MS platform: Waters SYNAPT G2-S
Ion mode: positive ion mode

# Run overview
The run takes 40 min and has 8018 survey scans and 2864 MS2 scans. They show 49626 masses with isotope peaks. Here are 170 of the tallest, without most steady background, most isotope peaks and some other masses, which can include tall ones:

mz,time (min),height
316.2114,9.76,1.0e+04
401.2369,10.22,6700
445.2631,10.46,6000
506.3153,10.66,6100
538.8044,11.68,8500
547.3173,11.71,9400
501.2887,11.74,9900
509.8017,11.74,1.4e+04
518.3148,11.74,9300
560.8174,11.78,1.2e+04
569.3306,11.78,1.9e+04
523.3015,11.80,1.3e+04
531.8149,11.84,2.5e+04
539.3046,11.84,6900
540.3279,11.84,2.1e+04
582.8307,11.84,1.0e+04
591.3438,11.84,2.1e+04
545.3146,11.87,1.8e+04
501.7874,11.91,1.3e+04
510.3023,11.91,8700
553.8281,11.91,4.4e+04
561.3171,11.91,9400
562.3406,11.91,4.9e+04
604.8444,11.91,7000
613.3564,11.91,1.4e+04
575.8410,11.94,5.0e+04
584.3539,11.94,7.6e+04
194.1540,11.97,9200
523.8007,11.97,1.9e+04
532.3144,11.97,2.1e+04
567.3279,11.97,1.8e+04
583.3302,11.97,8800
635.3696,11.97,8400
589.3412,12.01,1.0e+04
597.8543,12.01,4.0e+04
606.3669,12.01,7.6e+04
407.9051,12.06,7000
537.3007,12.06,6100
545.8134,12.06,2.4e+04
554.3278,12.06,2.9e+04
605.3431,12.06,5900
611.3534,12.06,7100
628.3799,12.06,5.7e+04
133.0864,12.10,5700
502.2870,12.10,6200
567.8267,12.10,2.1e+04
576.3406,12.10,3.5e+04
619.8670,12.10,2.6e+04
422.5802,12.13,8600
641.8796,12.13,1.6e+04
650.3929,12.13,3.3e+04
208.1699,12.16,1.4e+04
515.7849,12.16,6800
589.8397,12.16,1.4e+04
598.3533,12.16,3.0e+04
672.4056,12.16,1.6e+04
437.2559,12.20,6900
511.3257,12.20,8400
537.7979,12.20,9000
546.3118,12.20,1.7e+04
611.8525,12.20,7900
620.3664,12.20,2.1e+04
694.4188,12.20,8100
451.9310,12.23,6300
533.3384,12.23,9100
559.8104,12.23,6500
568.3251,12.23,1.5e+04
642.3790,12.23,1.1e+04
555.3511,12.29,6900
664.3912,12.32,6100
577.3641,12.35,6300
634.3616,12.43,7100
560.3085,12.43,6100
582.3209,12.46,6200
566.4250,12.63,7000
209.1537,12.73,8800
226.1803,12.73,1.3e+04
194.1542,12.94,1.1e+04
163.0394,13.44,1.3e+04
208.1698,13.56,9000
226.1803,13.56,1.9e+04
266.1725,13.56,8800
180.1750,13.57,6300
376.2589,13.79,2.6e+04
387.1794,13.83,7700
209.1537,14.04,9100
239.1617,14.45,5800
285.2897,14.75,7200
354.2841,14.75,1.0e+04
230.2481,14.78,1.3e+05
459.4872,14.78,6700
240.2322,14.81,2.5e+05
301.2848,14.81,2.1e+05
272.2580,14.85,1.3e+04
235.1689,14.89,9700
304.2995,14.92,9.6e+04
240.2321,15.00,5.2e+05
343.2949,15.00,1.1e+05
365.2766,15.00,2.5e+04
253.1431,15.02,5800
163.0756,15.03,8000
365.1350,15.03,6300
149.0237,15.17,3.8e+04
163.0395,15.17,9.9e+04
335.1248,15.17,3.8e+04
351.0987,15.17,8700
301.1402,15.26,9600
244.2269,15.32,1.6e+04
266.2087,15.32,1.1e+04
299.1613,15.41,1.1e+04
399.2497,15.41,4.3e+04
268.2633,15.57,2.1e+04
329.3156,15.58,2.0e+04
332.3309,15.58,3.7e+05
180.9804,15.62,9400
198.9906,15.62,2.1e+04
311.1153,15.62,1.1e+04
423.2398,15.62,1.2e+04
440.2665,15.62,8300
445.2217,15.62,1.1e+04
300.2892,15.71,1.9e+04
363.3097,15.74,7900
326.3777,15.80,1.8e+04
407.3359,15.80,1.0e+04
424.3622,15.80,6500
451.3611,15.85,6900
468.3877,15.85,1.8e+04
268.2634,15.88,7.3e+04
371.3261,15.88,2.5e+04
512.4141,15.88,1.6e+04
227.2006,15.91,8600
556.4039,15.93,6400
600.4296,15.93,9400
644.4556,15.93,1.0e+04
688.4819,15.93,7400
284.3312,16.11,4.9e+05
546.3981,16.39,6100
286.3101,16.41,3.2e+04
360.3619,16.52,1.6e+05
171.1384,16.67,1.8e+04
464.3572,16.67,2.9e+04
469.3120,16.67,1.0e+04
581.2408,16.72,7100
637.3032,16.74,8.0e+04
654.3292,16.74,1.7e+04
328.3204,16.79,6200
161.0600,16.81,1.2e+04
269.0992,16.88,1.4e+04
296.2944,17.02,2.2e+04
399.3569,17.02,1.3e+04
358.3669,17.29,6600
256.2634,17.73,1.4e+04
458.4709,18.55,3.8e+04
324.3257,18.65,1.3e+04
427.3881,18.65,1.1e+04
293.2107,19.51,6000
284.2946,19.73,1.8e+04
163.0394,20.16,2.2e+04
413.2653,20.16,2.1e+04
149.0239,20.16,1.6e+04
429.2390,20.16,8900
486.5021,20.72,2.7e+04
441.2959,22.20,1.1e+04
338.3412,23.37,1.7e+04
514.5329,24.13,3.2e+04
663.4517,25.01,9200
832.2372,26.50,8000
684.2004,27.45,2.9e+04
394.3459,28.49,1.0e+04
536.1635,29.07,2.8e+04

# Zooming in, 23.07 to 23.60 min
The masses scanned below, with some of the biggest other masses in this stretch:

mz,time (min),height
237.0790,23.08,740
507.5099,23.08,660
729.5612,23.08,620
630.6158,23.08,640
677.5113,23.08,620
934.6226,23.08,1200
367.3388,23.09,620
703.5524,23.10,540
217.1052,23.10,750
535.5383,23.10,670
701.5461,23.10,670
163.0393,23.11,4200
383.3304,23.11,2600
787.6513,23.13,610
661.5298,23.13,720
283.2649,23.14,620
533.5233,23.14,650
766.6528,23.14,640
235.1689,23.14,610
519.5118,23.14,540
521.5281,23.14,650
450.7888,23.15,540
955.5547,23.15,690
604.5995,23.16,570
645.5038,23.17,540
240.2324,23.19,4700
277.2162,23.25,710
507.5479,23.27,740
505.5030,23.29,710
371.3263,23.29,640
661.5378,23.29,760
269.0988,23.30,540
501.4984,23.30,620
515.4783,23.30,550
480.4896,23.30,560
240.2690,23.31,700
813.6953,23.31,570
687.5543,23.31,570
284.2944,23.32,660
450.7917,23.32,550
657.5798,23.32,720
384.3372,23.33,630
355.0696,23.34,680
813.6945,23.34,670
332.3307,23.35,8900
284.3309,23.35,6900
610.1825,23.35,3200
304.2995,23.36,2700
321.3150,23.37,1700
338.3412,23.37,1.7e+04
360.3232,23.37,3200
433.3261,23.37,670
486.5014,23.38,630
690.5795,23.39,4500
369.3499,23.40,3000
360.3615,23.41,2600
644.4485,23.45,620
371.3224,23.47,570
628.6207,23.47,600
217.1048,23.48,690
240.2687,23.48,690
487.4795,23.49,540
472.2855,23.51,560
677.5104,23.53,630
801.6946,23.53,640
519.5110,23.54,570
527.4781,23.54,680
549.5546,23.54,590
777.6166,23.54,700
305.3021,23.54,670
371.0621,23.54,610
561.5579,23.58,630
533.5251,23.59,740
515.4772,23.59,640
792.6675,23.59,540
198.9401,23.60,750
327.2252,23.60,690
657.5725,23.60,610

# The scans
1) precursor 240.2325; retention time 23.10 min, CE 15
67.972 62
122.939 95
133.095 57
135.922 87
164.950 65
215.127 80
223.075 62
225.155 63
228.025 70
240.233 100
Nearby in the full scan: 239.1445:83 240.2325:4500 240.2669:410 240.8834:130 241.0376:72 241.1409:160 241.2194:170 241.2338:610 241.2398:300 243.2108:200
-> Unassigned.

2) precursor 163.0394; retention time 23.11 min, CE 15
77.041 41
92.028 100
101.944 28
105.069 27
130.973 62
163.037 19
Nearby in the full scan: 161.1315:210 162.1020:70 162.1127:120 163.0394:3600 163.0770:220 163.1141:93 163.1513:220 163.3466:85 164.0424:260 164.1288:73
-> Best ion formula, uncertain: C9H7O3+. This scan alone may not settle the call. Some main peaks are unassigned, so the spectrum may be mixed.

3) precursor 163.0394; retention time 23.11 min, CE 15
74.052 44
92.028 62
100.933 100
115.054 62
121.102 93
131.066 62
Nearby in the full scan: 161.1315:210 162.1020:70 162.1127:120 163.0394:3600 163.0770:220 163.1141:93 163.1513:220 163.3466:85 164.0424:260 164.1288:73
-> Best ion formula, uncertain: C9H7O3+. This scan alone may not settle the call. Some main peaks are unassigned, so the spectrum may be mixed.

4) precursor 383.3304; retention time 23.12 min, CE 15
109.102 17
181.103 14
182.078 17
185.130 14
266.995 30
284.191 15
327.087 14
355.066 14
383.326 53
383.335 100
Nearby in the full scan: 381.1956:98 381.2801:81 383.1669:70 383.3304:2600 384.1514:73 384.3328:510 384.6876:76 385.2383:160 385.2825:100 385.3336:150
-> Low-mass fragments fit 109.102 C8H13+.

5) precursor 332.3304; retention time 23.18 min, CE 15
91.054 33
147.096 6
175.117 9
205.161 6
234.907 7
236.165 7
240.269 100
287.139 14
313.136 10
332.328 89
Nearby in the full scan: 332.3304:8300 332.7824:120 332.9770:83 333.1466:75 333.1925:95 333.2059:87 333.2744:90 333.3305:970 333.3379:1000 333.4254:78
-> Tentatively Benzyl-dimethyl-tetradecylammonium, CCCCCCCCCCCCCC[N+](C)(C)Cc1ccccc1 or a related isomer (C23H42N, [M]+). Confidence 0.57. Likely class: Benzene and substituted derivatives. This scan alone may not settle the call.
Annotated peaks: 91.054: C7H7+; 240.269: C16H34N+ loss of C7H8; 332.328: precursor

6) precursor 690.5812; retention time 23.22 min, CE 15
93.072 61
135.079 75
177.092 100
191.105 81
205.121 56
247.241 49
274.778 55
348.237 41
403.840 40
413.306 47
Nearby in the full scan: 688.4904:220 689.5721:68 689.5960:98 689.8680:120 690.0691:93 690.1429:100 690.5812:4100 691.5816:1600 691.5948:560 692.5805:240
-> Unassigned.

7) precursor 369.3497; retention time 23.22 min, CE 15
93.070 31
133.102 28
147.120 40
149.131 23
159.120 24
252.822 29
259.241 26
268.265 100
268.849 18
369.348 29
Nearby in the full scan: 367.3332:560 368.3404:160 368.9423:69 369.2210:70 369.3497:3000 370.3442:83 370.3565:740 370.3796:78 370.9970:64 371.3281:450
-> Low-mass fragments fit 93.070 C7H9+.

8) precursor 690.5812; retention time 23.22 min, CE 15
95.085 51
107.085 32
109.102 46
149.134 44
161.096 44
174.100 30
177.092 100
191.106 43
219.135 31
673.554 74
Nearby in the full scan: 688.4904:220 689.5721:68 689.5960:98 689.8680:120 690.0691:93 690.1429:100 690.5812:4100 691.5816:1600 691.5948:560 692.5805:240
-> Neutral losses: NH3 to 673.554. Low-mass fragments fit 109.102 C8H13+.

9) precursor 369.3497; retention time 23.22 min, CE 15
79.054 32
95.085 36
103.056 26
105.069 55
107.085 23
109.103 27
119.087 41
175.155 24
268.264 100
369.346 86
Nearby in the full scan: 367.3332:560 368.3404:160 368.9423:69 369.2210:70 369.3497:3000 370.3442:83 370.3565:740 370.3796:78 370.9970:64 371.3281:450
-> Best ion formula, uncertain: C27H45+. The call may need more than this one scan.

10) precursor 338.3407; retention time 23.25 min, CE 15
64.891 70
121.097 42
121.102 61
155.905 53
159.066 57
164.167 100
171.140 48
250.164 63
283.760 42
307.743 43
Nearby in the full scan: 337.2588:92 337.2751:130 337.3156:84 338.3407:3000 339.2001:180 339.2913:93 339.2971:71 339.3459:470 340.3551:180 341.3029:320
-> Best ion formula, uncertain: C22H44NO+. This scan alone may not settle the call. Some main peaks are unassigned, so the spectrum may be mixed.

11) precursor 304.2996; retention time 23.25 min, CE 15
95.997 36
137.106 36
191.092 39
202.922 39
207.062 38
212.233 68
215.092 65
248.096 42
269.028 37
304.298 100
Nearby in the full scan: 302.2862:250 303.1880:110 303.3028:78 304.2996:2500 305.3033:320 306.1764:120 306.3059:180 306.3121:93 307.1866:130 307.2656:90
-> Best ion formula, uncertain: C21H38N+. Some main peaks are unassigned, so the spectrum may be mixed.

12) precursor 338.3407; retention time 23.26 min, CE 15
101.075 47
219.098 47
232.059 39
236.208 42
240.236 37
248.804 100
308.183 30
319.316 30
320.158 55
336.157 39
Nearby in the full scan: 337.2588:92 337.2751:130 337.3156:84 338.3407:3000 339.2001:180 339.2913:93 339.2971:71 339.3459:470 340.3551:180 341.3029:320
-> Best ion formula, uncertain: C22H44NO+. This scan alone may not settle the call. Some main peaks are unassigned, so the spectrum may be mixed.

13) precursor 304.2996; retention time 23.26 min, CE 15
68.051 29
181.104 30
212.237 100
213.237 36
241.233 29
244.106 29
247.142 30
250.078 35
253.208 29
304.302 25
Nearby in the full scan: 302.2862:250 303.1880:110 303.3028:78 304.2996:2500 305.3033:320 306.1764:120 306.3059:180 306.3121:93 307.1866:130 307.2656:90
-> Tentatively Benzododecinium, CCCCCCCCCCCC[N+](C)(C)Cc1ccccc1 or a related isomer (C21H38N, [M]+). Some main peaks are unassigned, so the spectrum may be mixed.

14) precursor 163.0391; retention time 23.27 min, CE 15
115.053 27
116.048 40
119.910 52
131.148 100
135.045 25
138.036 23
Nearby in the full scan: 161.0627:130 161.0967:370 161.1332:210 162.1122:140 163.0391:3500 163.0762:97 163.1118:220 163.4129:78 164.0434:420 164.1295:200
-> Best ion formula, uncertain: C9H7O3+. This scan alone may not settle the call. Some main peaks are unassigned, so the spectrum may be mixed.

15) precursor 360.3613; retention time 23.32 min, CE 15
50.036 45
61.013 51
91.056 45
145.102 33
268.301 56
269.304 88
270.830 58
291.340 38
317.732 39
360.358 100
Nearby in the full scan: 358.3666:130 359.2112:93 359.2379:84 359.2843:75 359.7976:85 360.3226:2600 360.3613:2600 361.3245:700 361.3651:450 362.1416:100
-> Tentatively Cetalkonium, CCCCCCCCCCCCCCCC[N+](C)(C)Cc1ccccc1 or a related isomer (C25H46N, [M]+). Some main peaks are unassigned, so the spectrum may be mixed. The spectrum may be mixed.

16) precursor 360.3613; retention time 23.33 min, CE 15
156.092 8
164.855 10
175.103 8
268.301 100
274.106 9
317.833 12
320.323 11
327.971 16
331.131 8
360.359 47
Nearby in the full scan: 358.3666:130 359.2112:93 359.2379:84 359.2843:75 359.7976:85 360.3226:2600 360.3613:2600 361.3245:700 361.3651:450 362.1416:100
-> Tentatively Cetalkonium, CCCCCCCCCCCCCCCC[N+](C)(C)Cc1ccccc1 or a related isomer (C25H46N, [M]+). Confidence 0.54. Likely class: Benzene and substituted derivatives. The spectrum may be mixed.
Annotated peaks: 268.301: C18H38N+ loss of C7H8; 360.359: precursor

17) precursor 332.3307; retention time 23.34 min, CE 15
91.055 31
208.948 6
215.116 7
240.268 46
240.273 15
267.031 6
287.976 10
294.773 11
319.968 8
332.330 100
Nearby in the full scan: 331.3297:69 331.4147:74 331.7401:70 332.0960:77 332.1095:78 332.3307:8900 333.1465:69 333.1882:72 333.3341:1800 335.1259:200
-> Tentatively Benzyl-dimethyl-tetradecylammonium, CCCCCCCCCCCCCC[N+](C)(C)Cc1ccccc1 or a related isomer (C23H42N, [M]+). Confidence 0.56. Likely class: Benzene and substituted derivatives.
Annotated peaks: 91.055: C7H7+; 240.268: C16H34N+ loss of C7H8; 332.330: precursor

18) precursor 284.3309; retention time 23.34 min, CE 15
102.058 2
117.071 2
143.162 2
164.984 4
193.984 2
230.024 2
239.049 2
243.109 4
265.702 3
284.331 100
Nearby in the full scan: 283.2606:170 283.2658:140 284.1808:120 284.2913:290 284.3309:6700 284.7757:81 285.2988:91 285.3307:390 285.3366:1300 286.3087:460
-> Best ion formula, uncertain: C19H42N+. This scan alone may not settle the call.

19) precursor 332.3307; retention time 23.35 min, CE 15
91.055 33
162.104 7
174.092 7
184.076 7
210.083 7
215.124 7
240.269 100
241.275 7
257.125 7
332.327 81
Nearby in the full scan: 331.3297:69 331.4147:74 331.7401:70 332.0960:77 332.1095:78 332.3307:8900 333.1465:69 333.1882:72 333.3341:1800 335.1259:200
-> Benzyl-dimethyl-tetradecylammonium, CCCCCCCCCCCCCC[N+](C)(C)Cc1ccccc1 or a close isomer (C23H42N, [M]+). Confidence 0.95. Likely class: Benzene and substituted derivatives.
Chance of each structure for C23H42N [M]+: 0.46 Benzyl-dimethyl-tetradecylammonium, CCCCCCCCCCCCCC[N+](C)(C)Cc1ccccc1; 0.54 something else
Annotated peaks: 91.055: C7H7+; 240.269: C16H34N+ loss of C7H8; 332.327: precursor

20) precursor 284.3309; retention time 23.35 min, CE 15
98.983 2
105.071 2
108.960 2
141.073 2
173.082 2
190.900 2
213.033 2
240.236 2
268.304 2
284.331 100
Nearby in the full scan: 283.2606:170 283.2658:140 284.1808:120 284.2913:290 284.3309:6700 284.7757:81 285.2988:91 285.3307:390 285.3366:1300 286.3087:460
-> Best ion formula, uncertain: C19H42N+. This scan alone may not settle the call.

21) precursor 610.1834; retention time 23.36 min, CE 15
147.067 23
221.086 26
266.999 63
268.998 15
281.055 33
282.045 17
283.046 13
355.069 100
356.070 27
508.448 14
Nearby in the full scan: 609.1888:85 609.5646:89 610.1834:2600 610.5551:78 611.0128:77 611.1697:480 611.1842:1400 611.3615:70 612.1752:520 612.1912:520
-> Unknown.

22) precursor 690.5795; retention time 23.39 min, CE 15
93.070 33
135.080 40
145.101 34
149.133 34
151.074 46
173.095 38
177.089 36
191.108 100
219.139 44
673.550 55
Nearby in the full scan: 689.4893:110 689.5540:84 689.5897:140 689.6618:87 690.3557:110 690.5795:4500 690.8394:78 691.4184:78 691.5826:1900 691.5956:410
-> Neutral losses: NH3 to 673.550. Formula candidates: C39H81NO6P+ 0.52; C39H80NO8+ 0.14. If C39H81NO6P+: assigned product ions: 673.550 C39H78O6P+, 219.139 C14H19O2+, 191.108 C12H15O2+, 177.089 C11H13O2+, 173.095 C12H13O+, 151.074 C9H11O2+, 149.133 C11H17+, 145.101 C11H13+, 135.080 C9H11O+, 93.070 C7H9+.

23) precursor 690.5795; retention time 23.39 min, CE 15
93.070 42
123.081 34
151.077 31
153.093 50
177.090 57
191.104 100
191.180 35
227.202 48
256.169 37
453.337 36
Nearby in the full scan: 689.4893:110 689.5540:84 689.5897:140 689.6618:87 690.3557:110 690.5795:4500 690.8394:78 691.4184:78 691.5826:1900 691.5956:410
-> No confident match or formula.

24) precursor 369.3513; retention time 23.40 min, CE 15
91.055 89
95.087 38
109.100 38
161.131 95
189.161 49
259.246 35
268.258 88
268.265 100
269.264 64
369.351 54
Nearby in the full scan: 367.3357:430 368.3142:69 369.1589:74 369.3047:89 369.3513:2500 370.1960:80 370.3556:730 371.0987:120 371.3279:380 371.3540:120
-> Best ion formula, uncertain: C27H45+. The call may need more than this one scan. Some main peaks are unassigned, so the spectrum may be mixed.

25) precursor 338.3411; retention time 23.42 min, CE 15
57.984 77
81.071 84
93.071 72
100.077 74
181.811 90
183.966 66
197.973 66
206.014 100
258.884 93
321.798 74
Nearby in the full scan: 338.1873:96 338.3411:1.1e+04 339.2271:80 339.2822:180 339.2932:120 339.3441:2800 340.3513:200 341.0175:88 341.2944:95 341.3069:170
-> Best ion formula, uncertain: C22H44NO+. This scan alone may not settle the call. Some main peaks are unassigned, so the spectrum may be mixed.

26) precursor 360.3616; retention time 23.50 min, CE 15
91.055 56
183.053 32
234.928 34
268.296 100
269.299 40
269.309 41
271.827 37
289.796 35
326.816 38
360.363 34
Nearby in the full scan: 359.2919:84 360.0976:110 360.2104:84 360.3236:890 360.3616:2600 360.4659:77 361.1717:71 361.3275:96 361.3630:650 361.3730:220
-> Tentatively Cetalkonium, CCCCCCCCCCCCCCCC[N+](C)(C)Cc1ccccc1 or a related isomer (C25H46N, [M]+). Some main peaks are unassigned, so the spectrum may be mixed.

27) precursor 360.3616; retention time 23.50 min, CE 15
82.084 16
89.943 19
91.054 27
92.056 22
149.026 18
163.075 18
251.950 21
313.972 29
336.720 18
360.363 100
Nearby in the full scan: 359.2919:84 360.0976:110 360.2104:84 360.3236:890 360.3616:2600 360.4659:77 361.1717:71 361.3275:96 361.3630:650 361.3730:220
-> Best ion formula, uncertain: C25H46N+. Some main peaks are unassigned, so the spectrum may be mixed.

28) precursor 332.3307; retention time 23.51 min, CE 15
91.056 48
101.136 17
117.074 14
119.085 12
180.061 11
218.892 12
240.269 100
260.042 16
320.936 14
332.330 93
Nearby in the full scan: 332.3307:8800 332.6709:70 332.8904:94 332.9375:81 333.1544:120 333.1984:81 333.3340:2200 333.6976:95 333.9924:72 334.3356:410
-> Tentatively Benzyl-dimethyl-tetradecylammonium, CCCCCCCCCCCCCC[N+](C)(C)Cc1ccccc1 or a related isomer (C23H42N, [M]+). Confidence 0.62. Likely class: Benzene and substituted derivatives.
Annotated peaks: 91.056: C7H7+; 119.085: C9H11+; 240.269: C16H34N+ loss of C7H8; 332.330: precursor

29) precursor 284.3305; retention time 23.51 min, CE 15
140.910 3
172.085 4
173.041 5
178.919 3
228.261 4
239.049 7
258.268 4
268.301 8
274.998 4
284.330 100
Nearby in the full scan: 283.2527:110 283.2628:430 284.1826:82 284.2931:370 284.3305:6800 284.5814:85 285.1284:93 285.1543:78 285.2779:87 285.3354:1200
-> Best ion formula, uncertain: C19H42N+.

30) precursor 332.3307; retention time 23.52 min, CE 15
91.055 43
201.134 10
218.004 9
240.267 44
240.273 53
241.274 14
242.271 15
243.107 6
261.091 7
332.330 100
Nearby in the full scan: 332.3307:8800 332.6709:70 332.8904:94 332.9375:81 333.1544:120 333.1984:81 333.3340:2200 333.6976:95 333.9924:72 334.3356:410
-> Composition C23H42N+; not identified further.

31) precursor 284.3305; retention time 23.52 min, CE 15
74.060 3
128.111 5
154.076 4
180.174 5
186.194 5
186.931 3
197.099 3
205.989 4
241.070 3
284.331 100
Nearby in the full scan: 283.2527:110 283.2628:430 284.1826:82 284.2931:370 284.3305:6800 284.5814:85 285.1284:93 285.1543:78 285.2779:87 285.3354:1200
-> Best ion formula, uncertain: C19H42N+. This scan alone may not settle the call.

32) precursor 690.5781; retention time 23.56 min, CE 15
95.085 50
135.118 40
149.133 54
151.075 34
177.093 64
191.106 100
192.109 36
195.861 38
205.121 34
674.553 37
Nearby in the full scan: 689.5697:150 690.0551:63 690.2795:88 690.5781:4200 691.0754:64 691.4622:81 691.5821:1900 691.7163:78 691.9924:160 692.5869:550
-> Low-mass fragments fit 149.133 C11H17+.

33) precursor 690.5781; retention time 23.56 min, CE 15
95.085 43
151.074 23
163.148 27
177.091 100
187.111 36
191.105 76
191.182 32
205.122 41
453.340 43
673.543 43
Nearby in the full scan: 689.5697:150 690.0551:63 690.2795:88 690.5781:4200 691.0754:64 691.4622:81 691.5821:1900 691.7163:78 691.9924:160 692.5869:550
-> Low-mass fragments fit 163.148 C12H19+.

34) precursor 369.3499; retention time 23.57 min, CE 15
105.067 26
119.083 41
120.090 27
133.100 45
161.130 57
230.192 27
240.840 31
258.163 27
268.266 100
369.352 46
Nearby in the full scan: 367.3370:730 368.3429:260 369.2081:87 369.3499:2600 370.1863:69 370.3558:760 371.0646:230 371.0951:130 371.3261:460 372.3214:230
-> Best ion formula, uncertain: C27H45+. The call may need more than this one scan. Some main peaks are unassigned, so the spectrum may be mixed.

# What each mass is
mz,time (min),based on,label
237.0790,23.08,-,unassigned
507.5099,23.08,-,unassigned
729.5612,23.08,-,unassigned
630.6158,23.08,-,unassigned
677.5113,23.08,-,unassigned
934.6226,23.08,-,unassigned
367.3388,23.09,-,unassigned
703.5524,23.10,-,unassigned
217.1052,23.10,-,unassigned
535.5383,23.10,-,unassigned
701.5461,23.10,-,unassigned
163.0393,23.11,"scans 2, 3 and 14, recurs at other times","tentatively C9H7O3+ (the spectrum may be mixed) (perhaps background, or a peak's tail)"
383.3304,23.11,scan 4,unassigned
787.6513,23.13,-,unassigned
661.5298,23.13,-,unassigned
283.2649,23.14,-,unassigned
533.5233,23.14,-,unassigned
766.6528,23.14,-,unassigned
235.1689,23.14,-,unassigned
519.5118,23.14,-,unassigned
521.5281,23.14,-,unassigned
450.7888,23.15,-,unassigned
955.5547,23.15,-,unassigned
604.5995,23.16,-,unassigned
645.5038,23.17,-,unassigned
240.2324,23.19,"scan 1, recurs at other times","unassigned (perhaps background, or a peak's tail)"
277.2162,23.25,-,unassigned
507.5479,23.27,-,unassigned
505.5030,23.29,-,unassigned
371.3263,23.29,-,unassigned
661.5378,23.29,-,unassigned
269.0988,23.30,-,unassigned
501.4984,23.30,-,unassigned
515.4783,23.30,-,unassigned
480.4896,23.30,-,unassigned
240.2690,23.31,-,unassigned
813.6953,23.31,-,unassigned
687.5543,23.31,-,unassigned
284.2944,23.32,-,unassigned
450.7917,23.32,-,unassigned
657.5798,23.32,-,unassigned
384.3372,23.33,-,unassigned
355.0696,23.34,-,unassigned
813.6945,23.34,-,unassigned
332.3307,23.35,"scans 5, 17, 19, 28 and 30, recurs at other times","Benzyl-dimethyl-tetradecylammonium or an isomer, C23H42N [M]+, usually a lab contaminant (perhaps background, or a peak's tail)"
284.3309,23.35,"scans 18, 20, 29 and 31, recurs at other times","tentatively C19H42N+ (perhaps background, or a peak's tail)"
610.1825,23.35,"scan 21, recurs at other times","unassigned (perhaps background, or a peak's tail)"
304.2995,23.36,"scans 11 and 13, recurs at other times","tentatively Benzododecinium or an isomer, C21H38N [M]+ (the spectrum may be mixed), usually a lab contaminant (perhaps background, or a peak's tail)"
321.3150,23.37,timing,probably [M+H-NH3]+ of the molecule that gives 338.3412 (tentatively C22H43NO)
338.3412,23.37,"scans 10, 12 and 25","tentatively C22H44NO+ (the spectrum may be mixed), which with 360.3232 and 321.3150 fits [M+H]+ of C22H43NO"
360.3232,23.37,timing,probably [M+Na]+ of the molecule that gives 338.3412 (tentatively C22H43NO)
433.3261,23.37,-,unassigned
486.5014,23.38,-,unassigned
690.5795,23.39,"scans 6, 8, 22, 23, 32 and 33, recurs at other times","unassigned (perhaps background, or a peak's tail)"
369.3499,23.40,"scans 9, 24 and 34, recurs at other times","tentatively C27H45+ (perhaps background, or a peak's tail)"
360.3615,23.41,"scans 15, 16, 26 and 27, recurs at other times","tentatively Cetalkonium or an isomer, C25H46N [M]+ (the spectrum may be mixed), usually a lab contaminant (perhaps background, or a peak's tail)"
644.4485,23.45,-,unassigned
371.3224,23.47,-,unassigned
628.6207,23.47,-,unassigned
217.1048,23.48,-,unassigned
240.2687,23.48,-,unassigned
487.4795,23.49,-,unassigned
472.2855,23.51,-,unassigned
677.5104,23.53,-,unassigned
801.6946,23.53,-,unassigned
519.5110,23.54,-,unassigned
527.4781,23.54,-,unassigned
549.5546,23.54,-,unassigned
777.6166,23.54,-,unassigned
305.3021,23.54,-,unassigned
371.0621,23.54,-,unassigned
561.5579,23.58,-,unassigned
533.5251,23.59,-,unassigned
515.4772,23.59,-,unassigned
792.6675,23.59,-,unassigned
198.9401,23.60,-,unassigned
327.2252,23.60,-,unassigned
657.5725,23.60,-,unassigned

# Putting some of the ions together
- At 23.37 min, 3 masses probably come from one molecule, C22H43NO: 338.3412 [M+H]+, 360.3232 [M+Na]+ and 321.3150 [M+H-NH3]+.